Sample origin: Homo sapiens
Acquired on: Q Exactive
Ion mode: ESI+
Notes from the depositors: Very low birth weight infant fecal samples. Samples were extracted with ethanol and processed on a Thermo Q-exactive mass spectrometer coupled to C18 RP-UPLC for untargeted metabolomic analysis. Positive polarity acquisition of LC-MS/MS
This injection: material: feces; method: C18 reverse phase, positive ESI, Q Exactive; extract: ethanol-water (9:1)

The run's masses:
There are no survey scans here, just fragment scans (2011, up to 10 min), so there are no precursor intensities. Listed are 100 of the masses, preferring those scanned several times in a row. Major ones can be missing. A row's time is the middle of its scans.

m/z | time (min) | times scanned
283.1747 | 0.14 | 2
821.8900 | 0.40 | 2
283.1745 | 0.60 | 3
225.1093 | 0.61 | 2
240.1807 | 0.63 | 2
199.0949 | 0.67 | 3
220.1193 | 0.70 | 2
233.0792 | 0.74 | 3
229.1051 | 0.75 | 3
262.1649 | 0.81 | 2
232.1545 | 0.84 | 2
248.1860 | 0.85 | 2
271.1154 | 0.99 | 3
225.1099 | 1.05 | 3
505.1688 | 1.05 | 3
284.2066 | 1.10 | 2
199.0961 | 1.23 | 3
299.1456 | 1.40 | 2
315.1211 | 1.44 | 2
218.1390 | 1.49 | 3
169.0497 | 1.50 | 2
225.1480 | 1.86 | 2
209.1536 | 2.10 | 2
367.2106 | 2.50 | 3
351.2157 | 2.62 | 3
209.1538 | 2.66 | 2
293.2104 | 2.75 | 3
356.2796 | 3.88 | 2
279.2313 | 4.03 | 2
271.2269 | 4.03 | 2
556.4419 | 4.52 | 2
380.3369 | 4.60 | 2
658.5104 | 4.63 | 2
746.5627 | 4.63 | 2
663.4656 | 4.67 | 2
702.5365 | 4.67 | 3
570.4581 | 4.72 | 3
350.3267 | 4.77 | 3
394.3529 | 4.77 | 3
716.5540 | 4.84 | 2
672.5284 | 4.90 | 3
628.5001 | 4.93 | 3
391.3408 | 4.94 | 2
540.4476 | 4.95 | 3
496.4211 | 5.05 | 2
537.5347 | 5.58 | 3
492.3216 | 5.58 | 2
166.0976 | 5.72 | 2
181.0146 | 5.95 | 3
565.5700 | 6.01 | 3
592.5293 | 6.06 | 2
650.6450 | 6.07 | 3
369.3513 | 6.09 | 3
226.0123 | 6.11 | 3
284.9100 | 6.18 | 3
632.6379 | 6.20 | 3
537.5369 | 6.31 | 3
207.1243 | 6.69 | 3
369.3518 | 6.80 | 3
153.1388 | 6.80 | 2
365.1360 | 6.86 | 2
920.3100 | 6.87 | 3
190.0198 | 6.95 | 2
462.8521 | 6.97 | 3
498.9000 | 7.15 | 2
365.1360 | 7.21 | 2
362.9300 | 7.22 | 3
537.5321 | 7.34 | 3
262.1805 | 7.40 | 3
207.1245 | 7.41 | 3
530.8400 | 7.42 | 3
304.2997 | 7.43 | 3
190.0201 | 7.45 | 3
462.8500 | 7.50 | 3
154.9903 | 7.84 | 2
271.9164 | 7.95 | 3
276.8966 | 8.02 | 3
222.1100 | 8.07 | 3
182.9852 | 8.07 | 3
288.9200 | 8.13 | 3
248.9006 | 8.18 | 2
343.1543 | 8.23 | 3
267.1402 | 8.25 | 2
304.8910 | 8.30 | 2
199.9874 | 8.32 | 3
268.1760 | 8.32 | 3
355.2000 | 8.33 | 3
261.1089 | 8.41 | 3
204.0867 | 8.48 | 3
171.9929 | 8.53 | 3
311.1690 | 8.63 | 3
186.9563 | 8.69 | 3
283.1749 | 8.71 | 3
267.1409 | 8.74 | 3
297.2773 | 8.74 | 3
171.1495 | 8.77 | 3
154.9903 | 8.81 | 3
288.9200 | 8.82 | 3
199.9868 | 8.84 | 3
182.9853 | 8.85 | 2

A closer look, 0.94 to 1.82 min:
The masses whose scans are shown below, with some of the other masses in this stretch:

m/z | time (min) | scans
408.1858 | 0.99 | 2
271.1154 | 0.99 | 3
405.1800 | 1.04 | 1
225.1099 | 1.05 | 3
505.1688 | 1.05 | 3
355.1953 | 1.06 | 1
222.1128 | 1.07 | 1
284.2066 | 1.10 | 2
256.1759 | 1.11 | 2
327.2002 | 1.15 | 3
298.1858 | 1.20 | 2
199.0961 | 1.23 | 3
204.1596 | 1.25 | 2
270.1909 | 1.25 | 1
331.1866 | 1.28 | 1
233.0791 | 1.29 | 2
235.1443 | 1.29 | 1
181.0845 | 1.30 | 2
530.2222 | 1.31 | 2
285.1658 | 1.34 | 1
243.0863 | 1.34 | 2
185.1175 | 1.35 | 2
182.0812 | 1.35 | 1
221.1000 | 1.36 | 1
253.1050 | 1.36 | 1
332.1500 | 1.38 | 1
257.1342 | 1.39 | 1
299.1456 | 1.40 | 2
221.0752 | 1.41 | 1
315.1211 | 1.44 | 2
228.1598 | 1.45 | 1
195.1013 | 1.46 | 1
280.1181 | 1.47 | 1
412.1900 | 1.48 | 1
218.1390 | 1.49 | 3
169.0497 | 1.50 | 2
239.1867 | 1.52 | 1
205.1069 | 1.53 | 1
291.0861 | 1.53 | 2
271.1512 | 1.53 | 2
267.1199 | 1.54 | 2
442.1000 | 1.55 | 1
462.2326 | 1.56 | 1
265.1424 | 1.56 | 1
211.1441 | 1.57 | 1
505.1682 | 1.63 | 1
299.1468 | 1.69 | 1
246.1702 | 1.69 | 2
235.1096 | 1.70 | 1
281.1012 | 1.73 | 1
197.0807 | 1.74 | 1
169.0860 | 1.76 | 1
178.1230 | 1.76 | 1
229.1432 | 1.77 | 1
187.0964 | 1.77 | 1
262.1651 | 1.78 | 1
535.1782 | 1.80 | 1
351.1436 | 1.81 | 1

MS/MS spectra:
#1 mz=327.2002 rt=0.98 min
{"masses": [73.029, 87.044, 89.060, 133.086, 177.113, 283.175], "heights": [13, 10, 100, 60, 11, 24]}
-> Tentatively heptaethylene glycol, OCCOCCOCCOCCOCCOCCOCCO (C14H30O8, [M+H]+).
Candidates for C14H30O8 [M+H]+, with the chance of each: heptaethylene glycol, OCCOCCOCCOCCOCCOCCOCCO (59%); none of these (41%)
Peak formulas, by exact mass: 73.029 C3H5O2+; 87.044 C4H7O2+; 89.060 C4H9O2+; 133.086 C6H13O3+; 177.113 C8H17O4+; 283.175 C12H27O7+ (loss of C2H4O)

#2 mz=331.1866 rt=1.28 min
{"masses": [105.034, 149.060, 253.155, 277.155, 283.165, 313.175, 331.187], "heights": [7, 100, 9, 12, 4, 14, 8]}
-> Formula only (level 4): C15H26N2O6, [M+H]+.
Peak formulas, by exact mass: 105.034 C7H5O+; 149.060 C9H9O2+; 253.155 C13H21N2O3+ (loss of C2H6O3); 277.155 C15H21N2O3+ (loss of 3 H2O); 283.165 C14H23N2O4+ (loss of CH4O2); 313.175 C15H25N2O5+ (loss of H2O); 331.187 C15H27N2O6+ precursor

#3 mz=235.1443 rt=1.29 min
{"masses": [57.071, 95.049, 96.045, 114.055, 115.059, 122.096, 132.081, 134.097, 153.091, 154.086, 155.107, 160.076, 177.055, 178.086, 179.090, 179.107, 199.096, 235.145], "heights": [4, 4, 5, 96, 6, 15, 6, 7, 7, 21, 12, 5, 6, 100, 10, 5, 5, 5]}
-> Best ion formula, uncertain: C13H19N2O2+.
Peak formulas, by exact mass: 57.071 C4H9+; 95.049 C6H7O+; 96.045 C5H6NO+; 114.055 C5H8NO2+; 122.096 C8H12N+; 132.081 C9H10N+; 134.097 C9H12N+; 153.091 C9H13O2+ (loss of C4H6N2); 154.086 C8H12NO2+ (loss of C5H7N); 155.107 C9H15O2+ (loss of C4H4N2); 160.076 C10H10NO+ (loss of C3H9NO); 178.086 C10H12NO2+ (loss of C3H7N); 179.107 C11H15O2+ (loss of C2H4N2); 235.145 C13H19N2O2+ precursor

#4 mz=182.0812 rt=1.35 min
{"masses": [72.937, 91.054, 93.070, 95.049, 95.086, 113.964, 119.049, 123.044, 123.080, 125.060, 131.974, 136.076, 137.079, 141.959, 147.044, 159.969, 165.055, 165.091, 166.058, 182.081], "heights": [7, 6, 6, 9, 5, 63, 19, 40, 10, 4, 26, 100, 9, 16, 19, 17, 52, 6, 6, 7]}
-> The ion is C9H12NO3+.
Peak formulas, by exact mass: 91.054 C7H7+ (loss of C2H5NO3); 93.070 C7H9+ (loss of C2H3NO3); 95.049 C6H7O+ (loss of C3H5NO2); 95.086 C7H11+ (loss of C2HNO3); 119.049 C8H7O+ (loss of CH5NO2); 123.044 C7H7O2+ (loss of C2H5NO); 123.080 C8H11O+ (loss of CHNO2); 125.060 C7H9O2+ (loss of C2H3NO); 136.076 C8H10NO+ (loss of CH2O2); 147.044 C9H7O2+ (loss of H2O + NH3); 165.055 C9H9O3+ (loss of NH3); 182.081 C9H12NO3+ precursor

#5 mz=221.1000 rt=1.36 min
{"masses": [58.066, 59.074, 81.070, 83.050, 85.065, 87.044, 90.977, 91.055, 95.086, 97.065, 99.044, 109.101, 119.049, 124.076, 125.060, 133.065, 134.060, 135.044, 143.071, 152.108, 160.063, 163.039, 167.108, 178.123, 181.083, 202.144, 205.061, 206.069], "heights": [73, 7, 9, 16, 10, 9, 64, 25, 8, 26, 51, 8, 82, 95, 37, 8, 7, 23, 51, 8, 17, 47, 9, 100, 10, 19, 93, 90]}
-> Best ion formula, uncertain: C12H14NO3+. The selected precursor is its M+1 isotope peak.

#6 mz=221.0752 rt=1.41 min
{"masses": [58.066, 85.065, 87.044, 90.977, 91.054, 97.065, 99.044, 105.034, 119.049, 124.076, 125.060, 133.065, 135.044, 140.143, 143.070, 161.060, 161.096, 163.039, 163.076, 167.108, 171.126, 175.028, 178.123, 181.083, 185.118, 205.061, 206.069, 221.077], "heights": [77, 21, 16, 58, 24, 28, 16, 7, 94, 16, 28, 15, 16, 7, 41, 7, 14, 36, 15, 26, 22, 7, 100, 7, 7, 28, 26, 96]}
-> Low-mass fragments fit 91.054 C7H7+, 87.044 C4H7O2+. Commonly read as 91.054 (benzyl or tropylium), though other structures fit.

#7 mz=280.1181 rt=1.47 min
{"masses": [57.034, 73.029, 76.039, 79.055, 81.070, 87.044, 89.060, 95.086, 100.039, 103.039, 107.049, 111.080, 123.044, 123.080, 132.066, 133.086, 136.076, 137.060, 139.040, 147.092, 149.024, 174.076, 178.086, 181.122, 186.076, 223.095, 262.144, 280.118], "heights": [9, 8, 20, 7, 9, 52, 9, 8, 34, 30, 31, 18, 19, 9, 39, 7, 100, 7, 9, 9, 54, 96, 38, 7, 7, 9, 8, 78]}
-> Ion C14H18NO5+, likely [M+H]+ of C14H17NO5; structure open.
Peak formulas, by exact mass: 57.034 C3H5O+; 73.029 C3H5O2+; 76.039 C2H6NO2+; 79.055 C6H7+; 81.070 C6H9+; 87.044 C4H7O2+; 89.060 C4H9O2+; 95.086 C7H11+; 100.039 C4H6NO2+; 103.039 C4H7O3+; 107.049 C7H7O+; 111.080 C7H11O+; 123.044 C7H7O2+; 123.080 C8H11O+; 132.066 C5H10NO3+; 133.086 C6H13O3+; 136.076 C8H10NO+; 137.060 C8H9O2+; 139.040 C7H7O3+; 149.024 C8H5O3+; 174.076 C7H12NO4+; 178.086 C10H12NO2+; 181.122 C11H17O2+ (loss of C3HNO3); 186.076 C8H12NO4+ (loss of C6H6O); 280.118 C14H18NO5+ precursor

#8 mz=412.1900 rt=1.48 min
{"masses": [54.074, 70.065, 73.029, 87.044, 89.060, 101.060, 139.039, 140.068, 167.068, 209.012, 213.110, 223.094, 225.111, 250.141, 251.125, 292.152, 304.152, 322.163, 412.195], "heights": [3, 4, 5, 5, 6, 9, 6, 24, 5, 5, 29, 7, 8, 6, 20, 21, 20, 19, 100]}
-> Low-mass fragments fit 89.060 C4H9O2+, 87.044 C4H7O2+, 73.029 C3H5O2+, 70.065 C4H8N+. Commonly read as 89.060 (polyethylene glycol unit), though other structures fit.

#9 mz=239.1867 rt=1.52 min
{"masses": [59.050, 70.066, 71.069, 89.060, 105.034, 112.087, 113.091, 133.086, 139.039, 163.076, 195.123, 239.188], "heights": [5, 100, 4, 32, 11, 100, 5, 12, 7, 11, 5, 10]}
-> Low-mass fragments fit 70.066 C4H8N+. Commonly read as 70.066 (proline immonium), though other structures fit.

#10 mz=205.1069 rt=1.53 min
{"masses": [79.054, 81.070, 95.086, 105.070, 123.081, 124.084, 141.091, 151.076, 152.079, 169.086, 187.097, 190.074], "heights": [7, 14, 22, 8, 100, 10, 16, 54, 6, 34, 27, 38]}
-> Losses from the precursor: H2O to 187.097, 2 H2O to 169.086, 3 H2O to 151.076, CH2O2 + H2O to 141.091. Low-mass fragments fit 95.086 C7H11+, 81.070 C6H9+.

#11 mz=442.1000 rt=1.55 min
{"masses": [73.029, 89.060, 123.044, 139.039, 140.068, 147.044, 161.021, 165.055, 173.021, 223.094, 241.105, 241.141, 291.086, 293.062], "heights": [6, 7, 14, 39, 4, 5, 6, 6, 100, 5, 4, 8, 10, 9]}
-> Low-mass fragments fit 89.060 C4H9O2+, 73.029 C3H5O2+.

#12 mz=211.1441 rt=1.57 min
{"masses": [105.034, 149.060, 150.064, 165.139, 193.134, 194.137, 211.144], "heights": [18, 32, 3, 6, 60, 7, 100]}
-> Ion C11H19N2O2+, likely [M+H]+ of C11H18N2O2; structure open.
Candidates for C11H18N2O2 [M+H]+, with the chance of each: 8-(1H-imidazol-5-yl)octanoic acid, O=C(O)CCCCCCCc1cnc[nH]1 (38%); none of these (62%)
Peak formulas, by exact mass: 105.034 C7H5O+; 165.139 C10H17N2+ (loss of CH2O2); 193.134 C11H17N2O+ (loss of H2O); 211.144 C11H19N2O2+ precursor

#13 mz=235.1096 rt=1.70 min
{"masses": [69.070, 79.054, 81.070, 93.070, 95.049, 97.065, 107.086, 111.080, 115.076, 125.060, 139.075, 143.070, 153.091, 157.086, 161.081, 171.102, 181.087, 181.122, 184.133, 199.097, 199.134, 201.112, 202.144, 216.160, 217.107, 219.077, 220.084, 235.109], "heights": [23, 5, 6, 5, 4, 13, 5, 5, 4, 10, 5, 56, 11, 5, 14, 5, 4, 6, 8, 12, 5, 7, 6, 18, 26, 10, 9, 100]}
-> Low-mass fragments fit 107.086 C8H11+, 93.070 C7H9+, 81.070 C6H9+, 79.054 C6H7+, 69.070 C5H9+.

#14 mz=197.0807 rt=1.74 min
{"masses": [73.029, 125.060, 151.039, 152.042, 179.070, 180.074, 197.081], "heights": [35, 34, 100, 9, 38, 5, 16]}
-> The ion is C10H13O4+. Likely class: Organooxygen compounds.
Peak formulas, by exact mass: 73.029 C3H5O2+; 125.060 C7H9O2+ (loss of C3H4O2); 151.039 C8H7O3+ (loss of C2H6O); 179.070 C10H11O3+ (loss of H2O); 197.081 C10H13O4+ precursor

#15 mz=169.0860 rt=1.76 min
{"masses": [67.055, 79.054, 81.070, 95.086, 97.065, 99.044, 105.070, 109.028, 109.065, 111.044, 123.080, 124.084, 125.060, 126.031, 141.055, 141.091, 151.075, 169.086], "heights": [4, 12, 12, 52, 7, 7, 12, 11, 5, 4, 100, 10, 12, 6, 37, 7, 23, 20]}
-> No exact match. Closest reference: Terrein, CCCC1CC(=O)C(=O)C1=O ([M+H]+ 155.0703), shifted by +14.0157 (+CH2). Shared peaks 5, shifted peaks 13. Ion C9H13O3+, neutral C9H12O3. Treat the relationship as a lead only.
Peak formulas, by exact mass: 67.055 C5H7+; 79.054 C6H7+ (loss of C3H6O3); 81.070 C6H9+ (loss of C3H4O3); 95.086 C7H11+ (loss of C2H2O3); 97.065 C6H9O+ (loss of C3H4O2); 99.044 C5H7O2+ (loss of C4H6O); 105.070 C8H9+ (loss of CH2O2 + H2O); 109.028 C6H5O2+ (loss of C3H8O); 109.065 C7H9O+ (loss of C2H4O2); 111.044 C6H7O2+ (loss of C3H6O); 123.080 C8H11O+ (loss of CH2O2); 125.060 C7H9O2+ (loss of C2H4O); 141.091 C8H13O2+ (loss of CO); 151.075 C9H11O2+ (loss of H2O); 169.086 C9H13O3+ precursor

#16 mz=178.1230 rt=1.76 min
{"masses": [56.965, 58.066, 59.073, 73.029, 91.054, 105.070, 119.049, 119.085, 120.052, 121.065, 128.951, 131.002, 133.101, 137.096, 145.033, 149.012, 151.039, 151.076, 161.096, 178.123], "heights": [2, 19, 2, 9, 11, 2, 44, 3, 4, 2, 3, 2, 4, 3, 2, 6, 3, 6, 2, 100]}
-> The ion is C11H16NO+.
Candidates for C11H16NO [M]+, with the chance of each: (2-formylphenyl)methyl-trimethylazanium, C[N+](C)(C)Cc1ccccc1C=O (16%); trimethyl(phenacyl)azanium, C[N+](C)(C)CC(=O)c1ccccc1 (9%); (3-formylphenyl)methyl-trimethylazanium, C[N+](C)(C)Cc1cccc(C=O)c1 (6%); none of these (69%)
Peak formulas, by exact mass: 58.066 C3H8N+; 91.054 C7H7+ (loss of C4H9NO); 105.070 C8H9+ (loss of C3H7NO); 119.049 C8H7O+ (loss of C3H9N); 119.085 C9H11+ (loss of C2H5NO); 121.065 C8H9O+ (loss of C3H7N); 133.101 C10H13+ (loss of CH3NO); 137.096 C9H13O+ (loss of C2H3N); 161.096 C11H13O+ (loss of NH3); 178.123 C11H16NO+ precursor

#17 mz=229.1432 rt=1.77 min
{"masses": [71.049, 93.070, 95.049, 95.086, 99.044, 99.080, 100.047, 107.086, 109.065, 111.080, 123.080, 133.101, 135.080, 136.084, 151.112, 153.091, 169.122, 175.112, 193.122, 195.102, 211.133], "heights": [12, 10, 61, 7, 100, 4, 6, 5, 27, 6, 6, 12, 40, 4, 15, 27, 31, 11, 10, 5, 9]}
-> Ion C12H21O4+, likely [M+H]+ of C12H20O4; structure open.
Peak formulas, by exact mass: 71.049 C4H7O+; 93.070 C7H9+; 95.049 C6H7O+; 95.086 C7H11+; 99.044 C5H7O2+; 99.080 C6H11O+; 107.086 C8H11+; 109.065 C7H9O+; 111.080 C7H11O+; 123.080 C8H11O+; 133.101 C10H13+; 135.080 C9H11O+; 151.112 C10H15O+ (loss of C2H6O3); 153.091 C9H13O2+ (loss of C3H8O2); 169.122 C10H17O2+ (loss of C2H4O2); 175.112 C12H15O+ (loss of 3 H2O); 193.122 C12H17O2+ (loss of 2 H2O); 195.102 C11H15O3+; 211.133 C12H19O3+ (loss of H2O)

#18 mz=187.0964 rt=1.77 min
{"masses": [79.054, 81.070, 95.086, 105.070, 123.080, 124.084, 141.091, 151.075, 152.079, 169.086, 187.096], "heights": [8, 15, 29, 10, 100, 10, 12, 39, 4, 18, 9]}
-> The ion is C9H15O4+.
Peak formulas, by exact mass: 79.054 C6H7+; 81.070 C6H9+; 95.086 C7H11+ (loss of C2H4O4); 105.070 C8H9+; 123.080 C8H11O+ (loss of CH2O2 + H2O); 141.091 C8H13O2+ (loss of CH2O2); 151.075 C9H11O2+ (loss of 2 H2O); 169.086 C9H13O3+ (loss of H2O); 187.096 C9H15O4+ precursor

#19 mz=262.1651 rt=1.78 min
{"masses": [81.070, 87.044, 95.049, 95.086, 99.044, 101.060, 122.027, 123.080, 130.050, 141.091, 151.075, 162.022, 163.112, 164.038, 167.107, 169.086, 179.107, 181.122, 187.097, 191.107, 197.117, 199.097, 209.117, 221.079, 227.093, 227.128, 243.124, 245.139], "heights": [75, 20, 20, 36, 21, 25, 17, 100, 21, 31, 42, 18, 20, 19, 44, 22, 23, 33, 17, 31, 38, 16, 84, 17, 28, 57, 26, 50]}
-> The ion is C12H24NO5+.
Peak formulas, by exact mass: 81.070 C6H9+; 87.044 C4H7O2+; 95.049 C6H7O+; 95.086 C7H11+; 99.044 C5H7O2+; 101.060 C5H9O2+; 123.080 C8H11O+; 141.091 C8H13O2+; 151.075 C9H11O2+; 163.112 C11H15O+; 167.107 C10H15O2+; 169.086 C9H13O3+; 179.107 C11H15O2+; 181.122 C11H17O2+; 187.097 C9H15O4+ (loss of C3H9NO); 191.107 C12H15O2+; 197.117 C11H17O3+; 199.097 C10H15O4+; 209.117 C12H17O3+ (loss of 2 H2O + NH3); 227.128 C12H19O4+ (loss of H2O + NH3); 245.139 C12H21O5+ (loss of NH3)

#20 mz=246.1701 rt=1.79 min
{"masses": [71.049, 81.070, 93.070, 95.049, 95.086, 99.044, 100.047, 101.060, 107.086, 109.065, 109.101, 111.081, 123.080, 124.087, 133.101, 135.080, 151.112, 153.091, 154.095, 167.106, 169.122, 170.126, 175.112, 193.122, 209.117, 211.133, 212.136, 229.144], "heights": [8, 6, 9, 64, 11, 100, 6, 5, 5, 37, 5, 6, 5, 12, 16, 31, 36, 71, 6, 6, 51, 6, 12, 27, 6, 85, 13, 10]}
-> Appears at about the same time as scan 17, and the two masses fit one molecule, C12H20O4, as [M+H]+ there and [M+NH4]+ here. The ion is then C12H24NO4+.
Peak formulas, by exact mass: 71.049 C4H7O+; 81.070 C6H9+; 93.070 C7H9+; 95.049 C6H7O+; 95.086 C7H11+; 99.044 C5H7O2+; 101.060 C5H9O2+; 107.086 C8H11+; 109.065 C7H9O+; 109.101 C8H13+; 111.081 C7H11O+; 123.080 C8H11O+; 133.101 C10H13+; 135.080 C9H11O+; 151.112 C10H15O+; 153.091 C9H13O2+; 167.106 C10H15O2+; 169.122 C10H17O2+ (loss of C2H7NO2); 175.112 C12H15O+; 193.122 C12H17O2+ (loss of 2 H2O + NH3); 211.133 C12H19O3+ (loss of H2O + NH3); 229.144 C12H21O4+ (loss of NH3)

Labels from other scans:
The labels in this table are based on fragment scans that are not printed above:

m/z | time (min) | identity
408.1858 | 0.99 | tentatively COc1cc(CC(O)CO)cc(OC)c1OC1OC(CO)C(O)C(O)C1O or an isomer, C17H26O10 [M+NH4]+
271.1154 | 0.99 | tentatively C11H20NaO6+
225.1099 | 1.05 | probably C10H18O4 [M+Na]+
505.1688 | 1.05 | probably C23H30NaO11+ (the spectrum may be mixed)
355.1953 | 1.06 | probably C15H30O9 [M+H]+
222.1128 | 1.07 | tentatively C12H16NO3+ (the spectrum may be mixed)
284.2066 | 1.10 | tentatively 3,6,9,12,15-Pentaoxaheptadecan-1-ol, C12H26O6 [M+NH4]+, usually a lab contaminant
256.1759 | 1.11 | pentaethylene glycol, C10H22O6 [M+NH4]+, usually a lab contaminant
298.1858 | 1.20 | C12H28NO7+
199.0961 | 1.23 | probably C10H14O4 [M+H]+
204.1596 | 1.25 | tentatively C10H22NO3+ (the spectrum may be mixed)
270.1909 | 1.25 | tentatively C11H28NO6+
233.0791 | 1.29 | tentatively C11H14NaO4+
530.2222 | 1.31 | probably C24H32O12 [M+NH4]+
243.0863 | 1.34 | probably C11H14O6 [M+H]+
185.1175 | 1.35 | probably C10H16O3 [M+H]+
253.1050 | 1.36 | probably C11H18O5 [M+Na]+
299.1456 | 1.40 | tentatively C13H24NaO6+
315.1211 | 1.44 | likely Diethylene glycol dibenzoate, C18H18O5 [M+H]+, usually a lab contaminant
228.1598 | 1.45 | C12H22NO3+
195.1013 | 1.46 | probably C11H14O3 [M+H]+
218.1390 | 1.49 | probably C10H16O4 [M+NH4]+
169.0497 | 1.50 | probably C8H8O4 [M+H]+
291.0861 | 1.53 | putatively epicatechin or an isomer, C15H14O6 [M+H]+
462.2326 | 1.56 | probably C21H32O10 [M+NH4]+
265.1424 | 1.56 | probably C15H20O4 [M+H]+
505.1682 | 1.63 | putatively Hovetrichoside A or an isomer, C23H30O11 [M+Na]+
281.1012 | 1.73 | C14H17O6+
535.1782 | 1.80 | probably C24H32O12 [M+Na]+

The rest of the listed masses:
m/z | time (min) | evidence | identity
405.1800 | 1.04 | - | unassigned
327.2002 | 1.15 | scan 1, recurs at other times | tentatively heptaethylene glycol, C14H30O8 [M+H]+, usually a lab contaminant (perhaps background, or a peak's tail)
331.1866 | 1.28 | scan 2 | probably C15H26N2O6 [M+H]+
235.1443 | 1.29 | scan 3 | tentatively C13H19N2O2+
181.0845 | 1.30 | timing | probably [M+H-H2O]+ of the molecule that gives 199.0961 (C10H14O4)
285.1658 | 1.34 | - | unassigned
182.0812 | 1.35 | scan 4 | C9H12NO3+
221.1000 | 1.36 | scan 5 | perhaps an isotope peak of C12H14NO3+
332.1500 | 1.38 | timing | probably [M+NH4]+ of the molecule that gives 315.1211 (likely Diethylene glycol dibenzoate), usually a lab contaminant
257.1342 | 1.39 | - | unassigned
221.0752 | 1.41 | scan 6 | unassigned
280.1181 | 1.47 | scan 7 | probably C14H17NO5 [M+H]+
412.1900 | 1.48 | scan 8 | unassigned
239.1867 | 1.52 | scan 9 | unassigned
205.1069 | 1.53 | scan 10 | unassigned
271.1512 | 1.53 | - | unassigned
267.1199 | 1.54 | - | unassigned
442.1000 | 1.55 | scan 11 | unassigned
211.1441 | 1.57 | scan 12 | probably C11H18N2O2 [M+H]+
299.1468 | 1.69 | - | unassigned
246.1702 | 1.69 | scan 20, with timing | probably [M+NH4]+ of the molecule that gives 229.1432 (C12H20O4)
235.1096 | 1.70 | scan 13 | unassigned
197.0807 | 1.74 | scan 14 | C10H13O4+
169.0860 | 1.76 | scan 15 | probably C9H12O3 [M+H]+
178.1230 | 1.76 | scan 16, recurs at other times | C11H16NO+ (perhaps background, or a peak's tail)
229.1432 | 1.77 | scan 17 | probably C12H20O4 [M+H]+
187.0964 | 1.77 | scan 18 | C9H15O4+
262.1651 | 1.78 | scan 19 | C12H24NO5+
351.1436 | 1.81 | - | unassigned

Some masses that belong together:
- At 1.23 min, 2 masses probably come from one molecule, C10H14O4: 199.0961 [M+H]+ and 181.0845 [M+H-H2O]+.
- At 1.44 min, 2 masses probably come from one molecule, likely Diethylene glycol dibenzoate (C18H18O5), usually a lab contaminant: 315.1211 [M+H]+ and 332.1500 [M+NH4]+.
- At 1.77 min, 2 masses probably come from one molecule, C12H20O4: 229.1432 [M+H]+ and 246.1702 [M+NH4]+.